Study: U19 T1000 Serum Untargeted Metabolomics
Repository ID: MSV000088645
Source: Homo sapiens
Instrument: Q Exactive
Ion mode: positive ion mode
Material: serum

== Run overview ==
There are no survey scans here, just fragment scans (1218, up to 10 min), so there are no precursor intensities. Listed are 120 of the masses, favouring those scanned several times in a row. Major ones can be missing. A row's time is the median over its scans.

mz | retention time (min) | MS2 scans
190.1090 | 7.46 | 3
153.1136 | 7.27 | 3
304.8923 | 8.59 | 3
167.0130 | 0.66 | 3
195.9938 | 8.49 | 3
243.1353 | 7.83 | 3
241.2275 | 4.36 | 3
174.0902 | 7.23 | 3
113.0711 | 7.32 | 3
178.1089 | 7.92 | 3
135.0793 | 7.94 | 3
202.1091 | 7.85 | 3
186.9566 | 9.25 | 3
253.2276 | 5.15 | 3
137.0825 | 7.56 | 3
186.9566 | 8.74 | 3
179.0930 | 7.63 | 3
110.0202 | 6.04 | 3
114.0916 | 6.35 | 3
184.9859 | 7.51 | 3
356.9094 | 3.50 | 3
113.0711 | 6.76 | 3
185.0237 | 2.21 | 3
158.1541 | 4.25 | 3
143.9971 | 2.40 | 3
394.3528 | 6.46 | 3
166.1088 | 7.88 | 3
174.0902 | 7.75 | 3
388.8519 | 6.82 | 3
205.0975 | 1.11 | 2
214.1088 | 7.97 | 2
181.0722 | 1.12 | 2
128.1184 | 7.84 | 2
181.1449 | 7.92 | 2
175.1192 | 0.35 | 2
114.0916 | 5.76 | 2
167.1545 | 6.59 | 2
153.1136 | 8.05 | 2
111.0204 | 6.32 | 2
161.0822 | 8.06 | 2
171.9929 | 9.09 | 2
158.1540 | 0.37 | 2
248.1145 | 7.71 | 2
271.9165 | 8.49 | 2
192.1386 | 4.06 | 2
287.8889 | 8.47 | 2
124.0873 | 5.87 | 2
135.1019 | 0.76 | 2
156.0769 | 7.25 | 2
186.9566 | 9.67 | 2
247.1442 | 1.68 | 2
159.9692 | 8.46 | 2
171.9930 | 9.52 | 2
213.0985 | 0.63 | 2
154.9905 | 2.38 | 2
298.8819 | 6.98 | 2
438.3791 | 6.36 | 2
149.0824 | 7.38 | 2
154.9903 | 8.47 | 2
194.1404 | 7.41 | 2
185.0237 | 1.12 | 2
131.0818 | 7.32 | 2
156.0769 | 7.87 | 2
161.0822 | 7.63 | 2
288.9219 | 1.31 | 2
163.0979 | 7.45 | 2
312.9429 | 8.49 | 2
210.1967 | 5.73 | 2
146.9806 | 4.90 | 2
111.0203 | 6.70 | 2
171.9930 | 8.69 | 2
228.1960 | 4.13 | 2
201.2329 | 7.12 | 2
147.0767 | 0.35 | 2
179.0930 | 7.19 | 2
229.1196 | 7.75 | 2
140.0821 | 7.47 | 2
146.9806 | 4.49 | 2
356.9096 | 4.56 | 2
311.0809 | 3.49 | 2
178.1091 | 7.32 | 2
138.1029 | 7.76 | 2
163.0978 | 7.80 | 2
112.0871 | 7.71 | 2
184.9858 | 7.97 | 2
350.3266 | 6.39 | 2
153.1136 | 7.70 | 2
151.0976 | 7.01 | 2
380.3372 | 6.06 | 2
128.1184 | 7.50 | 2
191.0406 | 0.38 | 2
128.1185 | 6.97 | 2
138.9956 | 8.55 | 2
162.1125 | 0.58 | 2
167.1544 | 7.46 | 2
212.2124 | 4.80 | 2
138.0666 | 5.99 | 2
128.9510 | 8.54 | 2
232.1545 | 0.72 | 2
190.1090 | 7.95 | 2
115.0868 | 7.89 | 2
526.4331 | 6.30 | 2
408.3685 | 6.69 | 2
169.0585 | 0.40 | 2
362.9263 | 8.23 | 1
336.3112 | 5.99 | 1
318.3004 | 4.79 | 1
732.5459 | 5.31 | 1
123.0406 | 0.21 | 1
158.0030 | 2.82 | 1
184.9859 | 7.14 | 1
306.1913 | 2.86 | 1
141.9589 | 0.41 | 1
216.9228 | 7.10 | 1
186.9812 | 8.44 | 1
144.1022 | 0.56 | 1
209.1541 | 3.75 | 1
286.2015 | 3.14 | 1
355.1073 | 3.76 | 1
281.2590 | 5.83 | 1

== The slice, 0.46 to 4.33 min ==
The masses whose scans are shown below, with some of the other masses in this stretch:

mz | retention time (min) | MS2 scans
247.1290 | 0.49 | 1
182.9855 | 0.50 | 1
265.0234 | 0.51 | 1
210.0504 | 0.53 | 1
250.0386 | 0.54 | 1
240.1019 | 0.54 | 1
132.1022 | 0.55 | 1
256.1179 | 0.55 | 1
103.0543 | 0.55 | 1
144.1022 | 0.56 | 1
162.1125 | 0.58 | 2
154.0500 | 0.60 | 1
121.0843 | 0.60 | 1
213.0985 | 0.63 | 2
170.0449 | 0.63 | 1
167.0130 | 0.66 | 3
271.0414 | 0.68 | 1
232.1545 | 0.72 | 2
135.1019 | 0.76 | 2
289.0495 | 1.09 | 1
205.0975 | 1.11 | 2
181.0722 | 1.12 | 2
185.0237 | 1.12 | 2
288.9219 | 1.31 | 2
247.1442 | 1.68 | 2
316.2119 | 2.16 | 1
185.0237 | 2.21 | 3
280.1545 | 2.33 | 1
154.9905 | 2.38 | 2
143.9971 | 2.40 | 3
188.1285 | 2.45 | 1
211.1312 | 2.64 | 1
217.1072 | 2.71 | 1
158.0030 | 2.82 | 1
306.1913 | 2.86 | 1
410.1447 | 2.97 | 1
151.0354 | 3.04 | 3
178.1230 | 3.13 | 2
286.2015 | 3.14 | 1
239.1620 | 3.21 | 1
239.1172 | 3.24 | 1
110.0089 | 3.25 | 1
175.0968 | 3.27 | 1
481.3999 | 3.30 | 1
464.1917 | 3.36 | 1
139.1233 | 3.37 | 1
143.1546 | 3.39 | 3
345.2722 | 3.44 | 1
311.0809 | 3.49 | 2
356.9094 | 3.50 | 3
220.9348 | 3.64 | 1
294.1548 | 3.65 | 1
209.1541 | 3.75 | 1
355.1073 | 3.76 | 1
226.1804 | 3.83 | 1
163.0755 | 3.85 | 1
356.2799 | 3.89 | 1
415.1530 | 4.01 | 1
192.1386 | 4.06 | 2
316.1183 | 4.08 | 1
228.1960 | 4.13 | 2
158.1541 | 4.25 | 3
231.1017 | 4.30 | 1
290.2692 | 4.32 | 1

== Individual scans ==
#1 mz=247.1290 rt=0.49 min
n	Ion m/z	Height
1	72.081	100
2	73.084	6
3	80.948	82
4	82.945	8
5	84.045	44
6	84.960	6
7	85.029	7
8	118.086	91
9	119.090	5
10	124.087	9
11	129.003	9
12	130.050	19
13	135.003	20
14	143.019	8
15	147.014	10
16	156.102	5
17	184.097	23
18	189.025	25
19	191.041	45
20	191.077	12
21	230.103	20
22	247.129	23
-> [M+H]+ of C10H18N2O5; best candidate, uncertain: gamma-glutamylvaline, CC(C)C(NC(=O)CCC(N)C(=O)O)C(=O)O. Estimated probability 0.63. Likely class: Carboxylic acids and derivatives.
Candidates for C10H18N2O5 [M+H]+, with the chance of each: gamma-glutamylvaline, CC(C)C(NC(=O)CCC(N)C(=O)O)C(=O)O (63%); 2-amino-5-[[(1S)-1-carboxybutyl]amino]-5-oxopentanoic acid, CCCC(NC(=O)CCC(N)C(=O)O)C(=O)O (4%); other (33%)
Annotated peaks: 247.129 = C10H19N2O5+ (precursor); 230.103 = C10H16NO5+ (NH3 lost); 184.097 = C9H14NO3+ (CH5NO2 lost); 156.102 = C8H14NO2+ (C2H5NO3 lost); 135.003 = C2H3N2O5+; 130.050 = C5H8NO3+; 118.086 = C5H12NO2+; 85.029 = C4H5O2+; 84.045 = C4H6NO+; 72.081 = C4H10N+

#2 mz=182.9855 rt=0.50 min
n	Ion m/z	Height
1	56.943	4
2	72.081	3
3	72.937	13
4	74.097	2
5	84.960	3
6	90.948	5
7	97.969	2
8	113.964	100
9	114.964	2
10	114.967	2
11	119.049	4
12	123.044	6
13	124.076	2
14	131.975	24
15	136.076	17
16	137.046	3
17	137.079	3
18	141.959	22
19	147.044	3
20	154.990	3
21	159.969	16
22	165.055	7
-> Likely iron adduct ion: FeC5H7N2O2+. Estimated probability 0.77.

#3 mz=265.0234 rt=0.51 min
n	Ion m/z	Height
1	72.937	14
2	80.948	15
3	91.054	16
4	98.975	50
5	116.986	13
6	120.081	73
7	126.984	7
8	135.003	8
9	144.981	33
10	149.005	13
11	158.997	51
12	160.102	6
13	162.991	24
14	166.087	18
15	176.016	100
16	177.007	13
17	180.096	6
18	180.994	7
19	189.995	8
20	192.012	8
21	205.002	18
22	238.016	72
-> Likely calcium adduct ion: CaC7H13O8+. This scan alone may not settle the call. Estimated probability 0.90.

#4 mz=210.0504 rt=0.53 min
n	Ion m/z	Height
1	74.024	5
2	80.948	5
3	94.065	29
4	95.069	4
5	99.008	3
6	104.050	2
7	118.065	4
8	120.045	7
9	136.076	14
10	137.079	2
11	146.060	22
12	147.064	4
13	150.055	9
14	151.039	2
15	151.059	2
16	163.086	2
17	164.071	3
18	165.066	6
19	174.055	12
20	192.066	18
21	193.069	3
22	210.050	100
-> Fragments with one fitting formula: 99.008 C4H3O3+, 74.024 C2H4NO2+.

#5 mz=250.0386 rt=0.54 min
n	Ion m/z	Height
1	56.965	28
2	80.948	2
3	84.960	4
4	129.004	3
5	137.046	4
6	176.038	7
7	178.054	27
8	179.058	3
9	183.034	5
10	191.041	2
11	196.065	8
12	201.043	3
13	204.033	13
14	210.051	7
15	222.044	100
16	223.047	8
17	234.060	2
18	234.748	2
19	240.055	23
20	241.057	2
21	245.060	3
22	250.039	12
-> Likely calcium adduct ion: CaC10H12NO4+. Estimated probability 0.67.

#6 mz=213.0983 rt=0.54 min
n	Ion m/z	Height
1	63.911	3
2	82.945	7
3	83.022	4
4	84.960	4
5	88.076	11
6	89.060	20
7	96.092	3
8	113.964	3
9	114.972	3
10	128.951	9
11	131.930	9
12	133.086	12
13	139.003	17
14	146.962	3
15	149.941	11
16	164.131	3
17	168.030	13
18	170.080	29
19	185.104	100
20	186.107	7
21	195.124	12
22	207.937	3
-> Tentative composition C8H13N4O3+. Estimated probability 0.51.
Annotated peaks: 185.104 = C7H13N4O2+ (CO lost); 170.080 = C6H10N4O2+•; 89.060 = C4H9O2+; 88.076 = C4H10NO+

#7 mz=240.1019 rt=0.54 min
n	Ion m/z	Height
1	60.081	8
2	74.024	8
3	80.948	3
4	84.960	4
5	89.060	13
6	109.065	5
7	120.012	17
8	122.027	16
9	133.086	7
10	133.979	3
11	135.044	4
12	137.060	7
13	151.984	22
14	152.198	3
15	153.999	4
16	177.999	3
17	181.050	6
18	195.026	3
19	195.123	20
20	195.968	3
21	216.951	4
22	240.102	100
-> Fragments with one fitting formula: 133.086 C6H13O3+, 89.060 C4H9O2+, 74.024 C2H4NO2+, 60.081 C3H10N+. Possible markers: 133.086 (polyethylene glycol unit), 89.060 (polyethylene glycol unit).

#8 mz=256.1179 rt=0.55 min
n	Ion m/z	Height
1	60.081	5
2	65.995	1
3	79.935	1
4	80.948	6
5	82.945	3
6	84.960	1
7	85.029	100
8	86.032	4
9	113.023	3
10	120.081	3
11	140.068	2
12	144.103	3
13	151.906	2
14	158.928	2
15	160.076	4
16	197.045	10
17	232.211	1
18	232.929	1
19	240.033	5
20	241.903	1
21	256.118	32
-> Ion formula C12H18NO5+; adduct and structure open. Estimated probability 0.99.
Annotated peaks: 256.118 = C12H18NO5+ (precursor); 197.045 = C9H9O5+ (C3H9N lost); 85.029 = C4H5O2+; 60.081 = C3H10N+

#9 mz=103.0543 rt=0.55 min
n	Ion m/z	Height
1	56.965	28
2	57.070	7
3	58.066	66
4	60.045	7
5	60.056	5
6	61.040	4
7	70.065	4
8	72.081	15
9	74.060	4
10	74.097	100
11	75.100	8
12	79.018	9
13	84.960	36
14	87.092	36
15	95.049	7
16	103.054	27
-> Unknown.

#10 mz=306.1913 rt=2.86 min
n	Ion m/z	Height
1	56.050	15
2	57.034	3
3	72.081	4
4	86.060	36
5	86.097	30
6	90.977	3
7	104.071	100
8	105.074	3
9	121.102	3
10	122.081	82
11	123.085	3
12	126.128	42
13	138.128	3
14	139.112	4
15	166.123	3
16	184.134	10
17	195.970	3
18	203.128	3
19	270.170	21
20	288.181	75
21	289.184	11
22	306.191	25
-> Ion C14H28NO6+, likely [M+H]+ of C14H27NO6; structure open. Estimated probability 0.98. Likely class: Fatty Acyls.
Candidates for C14H27NO6 [M+H]+, with the chance of each: O=C(O)CCCCCCCCC(=O)NC(CO)(CO)CO (in silico) (22%); other (78%)
Annotated peaks: 306.191 = C14H28NO6+ (precursor); 288.181 = C14H26NO5+ (H2O lost); 270.170 = C14H24NO4+ (2 H2O lost); 184.134 = C10H18NO2+; 139.112 = C9H15O+; 126.128 = C8H16N+; 122.081 = C4H12NO3+; 104.071 = C4H10NO2+; 86.097 = C5H12N+; 86.060 = C4H8NO+; 56.050 = C3H6N+

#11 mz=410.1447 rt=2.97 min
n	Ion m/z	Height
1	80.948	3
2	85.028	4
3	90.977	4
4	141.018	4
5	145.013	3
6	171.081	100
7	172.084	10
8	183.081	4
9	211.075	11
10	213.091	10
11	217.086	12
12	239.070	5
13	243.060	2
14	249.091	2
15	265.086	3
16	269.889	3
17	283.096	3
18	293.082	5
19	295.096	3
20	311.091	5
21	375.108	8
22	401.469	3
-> Ion C19H24NO9+, likely [M+NH4]+ of C19H20O9; structure open. Estimated probability 0.97.
Annotated peaks: 375.108 = C19H19O8+ (H2O + NH3 lost); 293.082 = C18H13O4+; 217.086 = C13H13O3+; 213.091 = C14H13O2+; 211.075 = C14H11O2+; 183.081 = C13H11O+; 171.081 = C12H11O+; 141.018 = C6H5O4+

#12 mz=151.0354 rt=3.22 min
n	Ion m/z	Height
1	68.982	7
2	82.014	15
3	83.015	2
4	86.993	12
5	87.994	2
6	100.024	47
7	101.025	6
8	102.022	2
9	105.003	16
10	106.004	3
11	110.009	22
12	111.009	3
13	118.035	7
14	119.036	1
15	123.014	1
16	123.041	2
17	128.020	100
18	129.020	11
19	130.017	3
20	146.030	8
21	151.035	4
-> Likely magnesium adduct ion: MgC5H7N2O2+. Estimated probability 0.79.

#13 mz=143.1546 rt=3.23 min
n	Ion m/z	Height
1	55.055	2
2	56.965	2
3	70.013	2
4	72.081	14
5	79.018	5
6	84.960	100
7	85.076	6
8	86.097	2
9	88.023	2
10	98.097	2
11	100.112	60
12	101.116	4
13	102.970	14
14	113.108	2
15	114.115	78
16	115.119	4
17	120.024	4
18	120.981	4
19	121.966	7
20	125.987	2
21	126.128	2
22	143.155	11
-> Ion C8H19N2+, likely [M+H]+ of C8H18N2; structure open. Estimated probability 0.75.
Annotated peaks: 143.155 = C8H19N2+ (precursor); 100.112 = C6H14N+ (C2H5N lost); 85.076 = C4H9N2+ (C4H10 lost); 72.081 = C4H10N+ (C4H9N lost)

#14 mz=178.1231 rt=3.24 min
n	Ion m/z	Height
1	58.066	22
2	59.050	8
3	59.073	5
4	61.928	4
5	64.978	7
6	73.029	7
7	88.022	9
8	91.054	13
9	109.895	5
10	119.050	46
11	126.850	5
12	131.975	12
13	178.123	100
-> Ion formula C11H16NO+; adduct and structure open. This scan alone may not settle the call. Estimated probability 0.95.
Candidates for C11H16NO [M]+, with the chance of each: (2-formylphenyl)methyl-trimethylazanium, C[N+](C)(C)Cc1ccccc1C=O (11%); trimethyl(phenacyl)azanium, C[N+](C)(C)CC(=O)c1ccccc1 (7%); [(E)-2-(4-hydroxyphenyl)ethenyl]-trimethylazanium, C[N+](C)(C)C=Cc1ccc(O)cc1 (3%); other (79%)
Annotated peaks: 178.123 = C11H16NO+ (precursor); 119.050 = C8H7O+ (C3H9N lost); 91.054 = C7H7+ (C4H9NO lost); 59.050 = C3H7O+; 58.066 = C3H8N+

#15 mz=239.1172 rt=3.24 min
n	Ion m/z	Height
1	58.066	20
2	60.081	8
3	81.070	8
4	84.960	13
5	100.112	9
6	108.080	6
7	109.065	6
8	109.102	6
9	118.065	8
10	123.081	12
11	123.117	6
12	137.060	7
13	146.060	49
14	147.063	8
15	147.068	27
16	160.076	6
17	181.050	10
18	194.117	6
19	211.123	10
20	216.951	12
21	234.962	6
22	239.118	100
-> Tentative composition C15H15N2O+. This scan alone may not settle the call. Estimated probability 0.83.
Annotated peaks: 239.118 = C15H15N2O+ (precursor); 211.123 = C14H15N2+ (CO lost); 160.076 = C10H10NO+ (C5H5N lost); 147.068 = C9H9NO+•; 146.060 = C9H8NO+ (C6H7N lost); 123.081 = C8H11O+; 118.065 = C8H8N+; 109.065 = C7H9O+; 108.080 = C7H10N+; 81.070 = C6H9+; 58.066 = C3H8N+

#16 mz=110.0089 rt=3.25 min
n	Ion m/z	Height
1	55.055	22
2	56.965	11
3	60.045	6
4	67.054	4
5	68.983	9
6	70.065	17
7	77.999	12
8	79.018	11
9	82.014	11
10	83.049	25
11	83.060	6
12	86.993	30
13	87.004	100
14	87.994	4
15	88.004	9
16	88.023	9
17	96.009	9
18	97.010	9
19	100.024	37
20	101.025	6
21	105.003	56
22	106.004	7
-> Likely magnesium adduct ion: MgC3H4NO2+. Estimated probability 0.94.

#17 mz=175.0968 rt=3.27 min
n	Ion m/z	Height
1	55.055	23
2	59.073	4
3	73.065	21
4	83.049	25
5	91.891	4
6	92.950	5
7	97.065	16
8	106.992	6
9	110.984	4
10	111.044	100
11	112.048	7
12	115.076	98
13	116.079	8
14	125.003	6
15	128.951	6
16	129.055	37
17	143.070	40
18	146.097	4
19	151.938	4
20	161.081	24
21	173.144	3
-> Likely Dimethyl adipate, COC(=O)CCCCC(=O)OC (C8H14O4, [M+H]+). Estimated probability 0.77.
Candidates for C8H14O4 [M+H]+, with the chance of each: Dimethyl adipate, COC(=O)CCCCC(=O)OC (77%); other (23%)
Annotated peaks: 161.081 = C7H13O4+ (CH2 lost); 143.070 = C7H11O3+ (CH4O lost); 129.055 = C6H9O3+ (C2H6O lost); 115.076 = C6H11O2+ from *CCCCC(=O)OC; 111.044 = C6H7O2+; 97.065 = C6H9O+ (C2H6O3 lost); 83.049 = C5H7O+ (C3H8O3 lost); 73.065 = C4H9O+; 55.055 = C4H7+

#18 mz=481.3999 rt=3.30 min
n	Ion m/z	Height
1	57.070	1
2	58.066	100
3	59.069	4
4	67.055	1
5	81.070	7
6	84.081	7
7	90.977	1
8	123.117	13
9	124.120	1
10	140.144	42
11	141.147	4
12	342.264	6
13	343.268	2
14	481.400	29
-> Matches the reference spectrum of Bis(2,2,6,6-tetramethyl-4-piperidyl)sebacate. Formula C28H52N2O4, ion [M+H]+, structure CC1(C)CC(OC(=O)CCCCCCCCC(=O)OC2CC(C)(C)NC(C)(C)C2)CC(C)(C)N1. Belongs to Lipids and lipid-like molecules > Fatty Acyls.
Annotated peaks: 481.400 = C28H53N2O4+ (precursor); 342.264 = C19H36NO4+ from *OC(=O)CCCCCCCCC(=O)OC1CC(C)(C)NC(C)(C)C1; 140.144 = C9H18N+ from *C1CC(C)(C)NC(C)(C)C1; 123.117 = C9H15+; 84.081 = C5H10N+ tetrahydropyridinium (piperidine type); 81.070 = C6H9+; 67.055 = C5H7+; 58.066 = C3H8N+; 57.070 = C4H9+

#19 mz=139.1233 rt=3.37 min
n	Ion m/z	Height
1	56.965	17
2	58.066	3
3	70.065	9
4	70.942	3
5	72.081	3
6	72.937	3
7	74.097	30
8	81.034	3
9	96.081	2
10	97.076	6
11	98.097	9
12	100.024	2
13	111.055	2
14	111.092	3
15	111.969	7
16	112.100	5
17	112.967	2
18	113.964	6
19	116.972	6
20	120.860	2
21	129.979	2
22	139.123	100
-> Tentative composition C8H15N2+. The call may need more than this one scan. Estimated probability 0.83.
Annotated peaks: 139.123 = C8H15N2+ (precursor); 111.092 = C6H11N2+ (C2H4 lost); 98.097 = C6H12N+ (C2H3N lost); 97.076 = C5H9N2+ (C3H6 lost); 96.081 = C6H10N+ (C2H5N lost); 74.097 = C4H12N+ (C4H3N lost); 72.081 = C4H10N+ (C4H5N lost); 70.065 = C4H8N+ (C4H7N lost); 58.066 = C3H8N+ (C5H7N lost)

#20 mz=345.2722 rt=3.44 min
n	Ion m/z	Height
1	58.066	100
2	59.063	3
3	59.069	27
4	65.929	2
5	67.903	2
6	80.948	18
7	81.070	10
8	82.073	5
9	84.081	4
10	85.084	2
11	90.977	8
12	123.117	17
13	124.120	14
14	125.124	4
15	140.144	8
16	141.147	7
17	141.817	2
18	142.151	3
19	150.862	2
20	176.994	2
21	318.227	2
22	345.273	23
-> Fragments with one fitting formula: 140.144 C9H18N+, 123.117 C9H15+, 81.070 C6H9+, 58.066 C3H8N+.

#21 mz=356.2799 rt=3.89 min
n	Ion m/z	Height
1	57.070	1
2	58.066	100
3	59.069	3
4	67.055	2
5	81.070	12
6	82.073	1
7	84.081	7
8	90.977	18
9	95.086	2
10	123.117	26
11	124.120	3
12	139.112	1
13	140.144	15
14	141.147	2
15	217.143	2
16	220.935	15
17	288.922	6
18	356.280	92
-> Ion C20H38NO4+, likely [M+H]+ of C20H37NO4; structure open. Estimated probability 0.97. Likely class: Fatty Acyls.
Candidates for C20H37NO4 [M+H]+, with the chance of each: COC(=O)CCCCCCCCC(=O)OC1CC(C)(C)NC(C)(C)C1 (in silico) (11%); CCC(C)(CC(C)(C)C(=O)OC)C(=O)OC1CC(C)(C)NC(C)(C)C1 (3%); other (86%)
Annotated peaks: 356.280 = C20H38NO4+ (precursor); 140.144 = C9H18N+; 123.117 = C9H15+; 84.081 = C5H10N+; 81.070 = C6H9+; 58.066 = C3H8N+

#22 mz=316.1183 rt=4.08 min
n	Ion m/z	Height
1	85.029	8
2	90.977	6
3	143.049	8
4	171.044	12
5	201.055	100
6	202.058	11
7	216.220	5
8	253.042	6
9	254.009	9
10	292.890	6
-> Ion formula C17H18NO5+; adduct and structure open. Estimated probability 1.00.
Annotated peaks: 201.055 = C12H9O3+; 171.044 = C11H7O2+; 143.049 = C10H7O+; 85.029 = C4H5O2+

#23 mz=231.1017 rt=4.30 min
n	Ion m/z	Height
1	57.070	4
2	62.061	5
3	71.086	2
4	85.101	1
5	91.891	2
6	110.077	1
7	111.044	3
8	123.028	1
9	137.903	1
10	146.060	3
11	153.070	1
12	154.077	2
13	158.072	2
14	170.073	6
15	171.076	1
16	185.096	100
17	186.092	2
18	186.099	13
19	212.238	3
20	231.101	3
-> Ion C14H15O3+, likely [M+H]+ of C14H14O3; structure open. Estimated probability 0.95. Likely class: Naphthalenes.
Annotated peaks: 231.101 = C14H15O3+ (precursor); 185.096 = C13H13O+ (CH2O2 lost); 57.070 = C4H9+

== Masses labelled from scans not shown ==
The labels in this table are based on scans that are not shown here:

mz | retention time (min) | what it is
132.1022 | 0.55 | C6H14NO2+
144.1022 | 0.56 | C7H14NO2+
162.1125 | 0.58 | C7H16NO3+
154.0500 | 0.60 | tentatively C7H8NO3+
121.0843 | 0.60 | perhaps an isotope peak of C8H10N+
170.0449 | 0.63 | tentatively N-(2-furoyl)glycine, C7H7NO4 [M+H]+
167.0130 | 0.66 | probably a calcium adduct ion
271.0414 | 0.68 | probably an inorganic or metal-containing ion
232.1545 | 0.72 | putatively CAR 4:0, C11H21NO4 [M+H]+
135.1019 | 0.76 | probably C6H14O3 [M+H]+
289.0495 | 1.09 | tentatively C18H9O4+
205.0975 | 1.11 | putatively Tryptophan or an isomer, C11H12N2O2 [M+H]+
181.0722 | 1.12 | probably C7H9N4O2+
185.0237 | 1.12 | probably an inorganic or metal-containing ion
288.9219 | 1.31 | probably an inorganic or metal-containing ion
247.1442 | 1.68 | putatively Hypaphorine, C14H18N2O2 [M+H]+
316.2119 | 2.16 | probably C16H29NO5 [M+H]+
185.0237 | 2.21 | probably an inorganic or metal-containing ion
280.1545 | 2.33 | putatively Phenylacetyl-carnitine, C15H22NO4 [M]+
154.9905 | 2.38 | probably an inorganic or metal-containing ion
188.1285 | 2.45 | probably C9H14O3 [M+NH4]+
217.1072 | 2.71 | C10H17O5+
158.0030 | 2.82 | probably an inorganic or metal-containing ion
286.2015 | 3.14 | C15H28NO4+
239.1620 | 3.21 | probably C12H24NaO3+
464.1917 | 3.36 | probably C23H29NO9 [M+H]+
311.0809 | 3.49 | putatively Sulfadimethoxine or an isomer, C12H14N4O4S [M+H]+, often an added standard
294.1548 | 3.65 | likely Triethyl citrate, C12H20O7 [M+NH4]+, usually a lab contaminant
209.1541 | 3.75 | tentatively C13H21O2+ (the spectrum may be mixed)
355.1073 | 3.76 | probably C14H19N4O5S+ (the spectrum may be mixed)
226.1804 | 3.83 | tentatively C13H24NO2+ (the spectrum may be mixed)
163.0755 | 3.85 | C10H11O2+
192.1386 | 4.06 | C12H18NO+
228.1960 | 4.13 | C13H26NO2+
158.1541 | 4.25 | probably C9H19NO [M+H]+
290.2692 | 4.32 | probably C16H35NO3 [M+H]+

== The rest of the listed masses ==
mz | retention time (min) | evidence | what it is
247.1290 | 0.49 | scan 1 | tentatively gamma-glutamylvaline, C10H18N2O5 [M+H]+
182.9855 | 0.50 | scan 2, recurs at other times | probably an iron adduct ion (perhaps background, or a peak's tail)
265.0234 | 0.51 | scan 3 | probably a calcium adduct ion
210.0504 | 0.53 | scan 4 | not assigned
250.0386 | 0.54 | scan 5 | probably a calcium adduct ion
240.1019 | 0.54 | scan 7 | not assigned
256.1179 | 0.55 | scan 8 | C12H18NO5+
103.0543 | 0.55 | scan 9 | not assigned
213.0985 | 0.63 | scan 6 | tentatively C8H13N4O3+
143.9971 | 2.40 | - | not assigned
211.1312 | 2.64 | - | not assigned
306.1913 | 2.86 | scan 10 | probably C14H27NO6 [M+H]+
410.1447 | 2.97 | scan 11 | probably C19H20O9 [M+NH4]+
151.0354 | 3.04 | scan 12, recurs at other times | probably a magnesium adduct ion (perhaps background, or a peak's tail)
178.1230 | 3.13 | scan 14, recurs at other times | probably C11H16NO+ (perhaps background, or a peak's tail)
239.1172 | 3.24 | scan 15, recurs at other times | tentatively C15H15N2O+ (perhaps background, or a peak's tail)
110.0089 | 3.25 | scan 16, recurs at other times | probably a magnesium adduct ion (perhaps background, or a peak's tail)
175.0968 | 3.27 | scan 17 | likely Dimethyl adipate, C8H14O4 [M+H]+, usually a lab contaminant
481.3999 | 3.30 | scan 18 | putatively Bis(2,2,6,6-tetramethyl-4-piperidyl)sebacate, C28H52N2O4 [M+H]+, usually a lab contaminant
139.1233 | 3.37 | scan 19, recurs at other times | tentatively C8H15N2+ (perhaps background, or a peak's tail)
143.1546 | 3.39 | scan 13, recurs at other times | probably C8H18N2 [M+H]+ (perhaps background, or a peak's tail)
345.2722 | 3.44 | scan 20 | not assigned
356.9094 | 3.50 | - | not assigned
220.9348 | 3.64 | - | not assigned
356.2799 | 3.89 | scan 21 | probably C20H37NO4 [M+H]+
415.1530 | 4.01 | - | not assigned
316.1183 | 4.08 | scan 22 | C17H18NO5+
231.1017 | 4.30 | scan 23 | probably C14H14O3 [M+H]+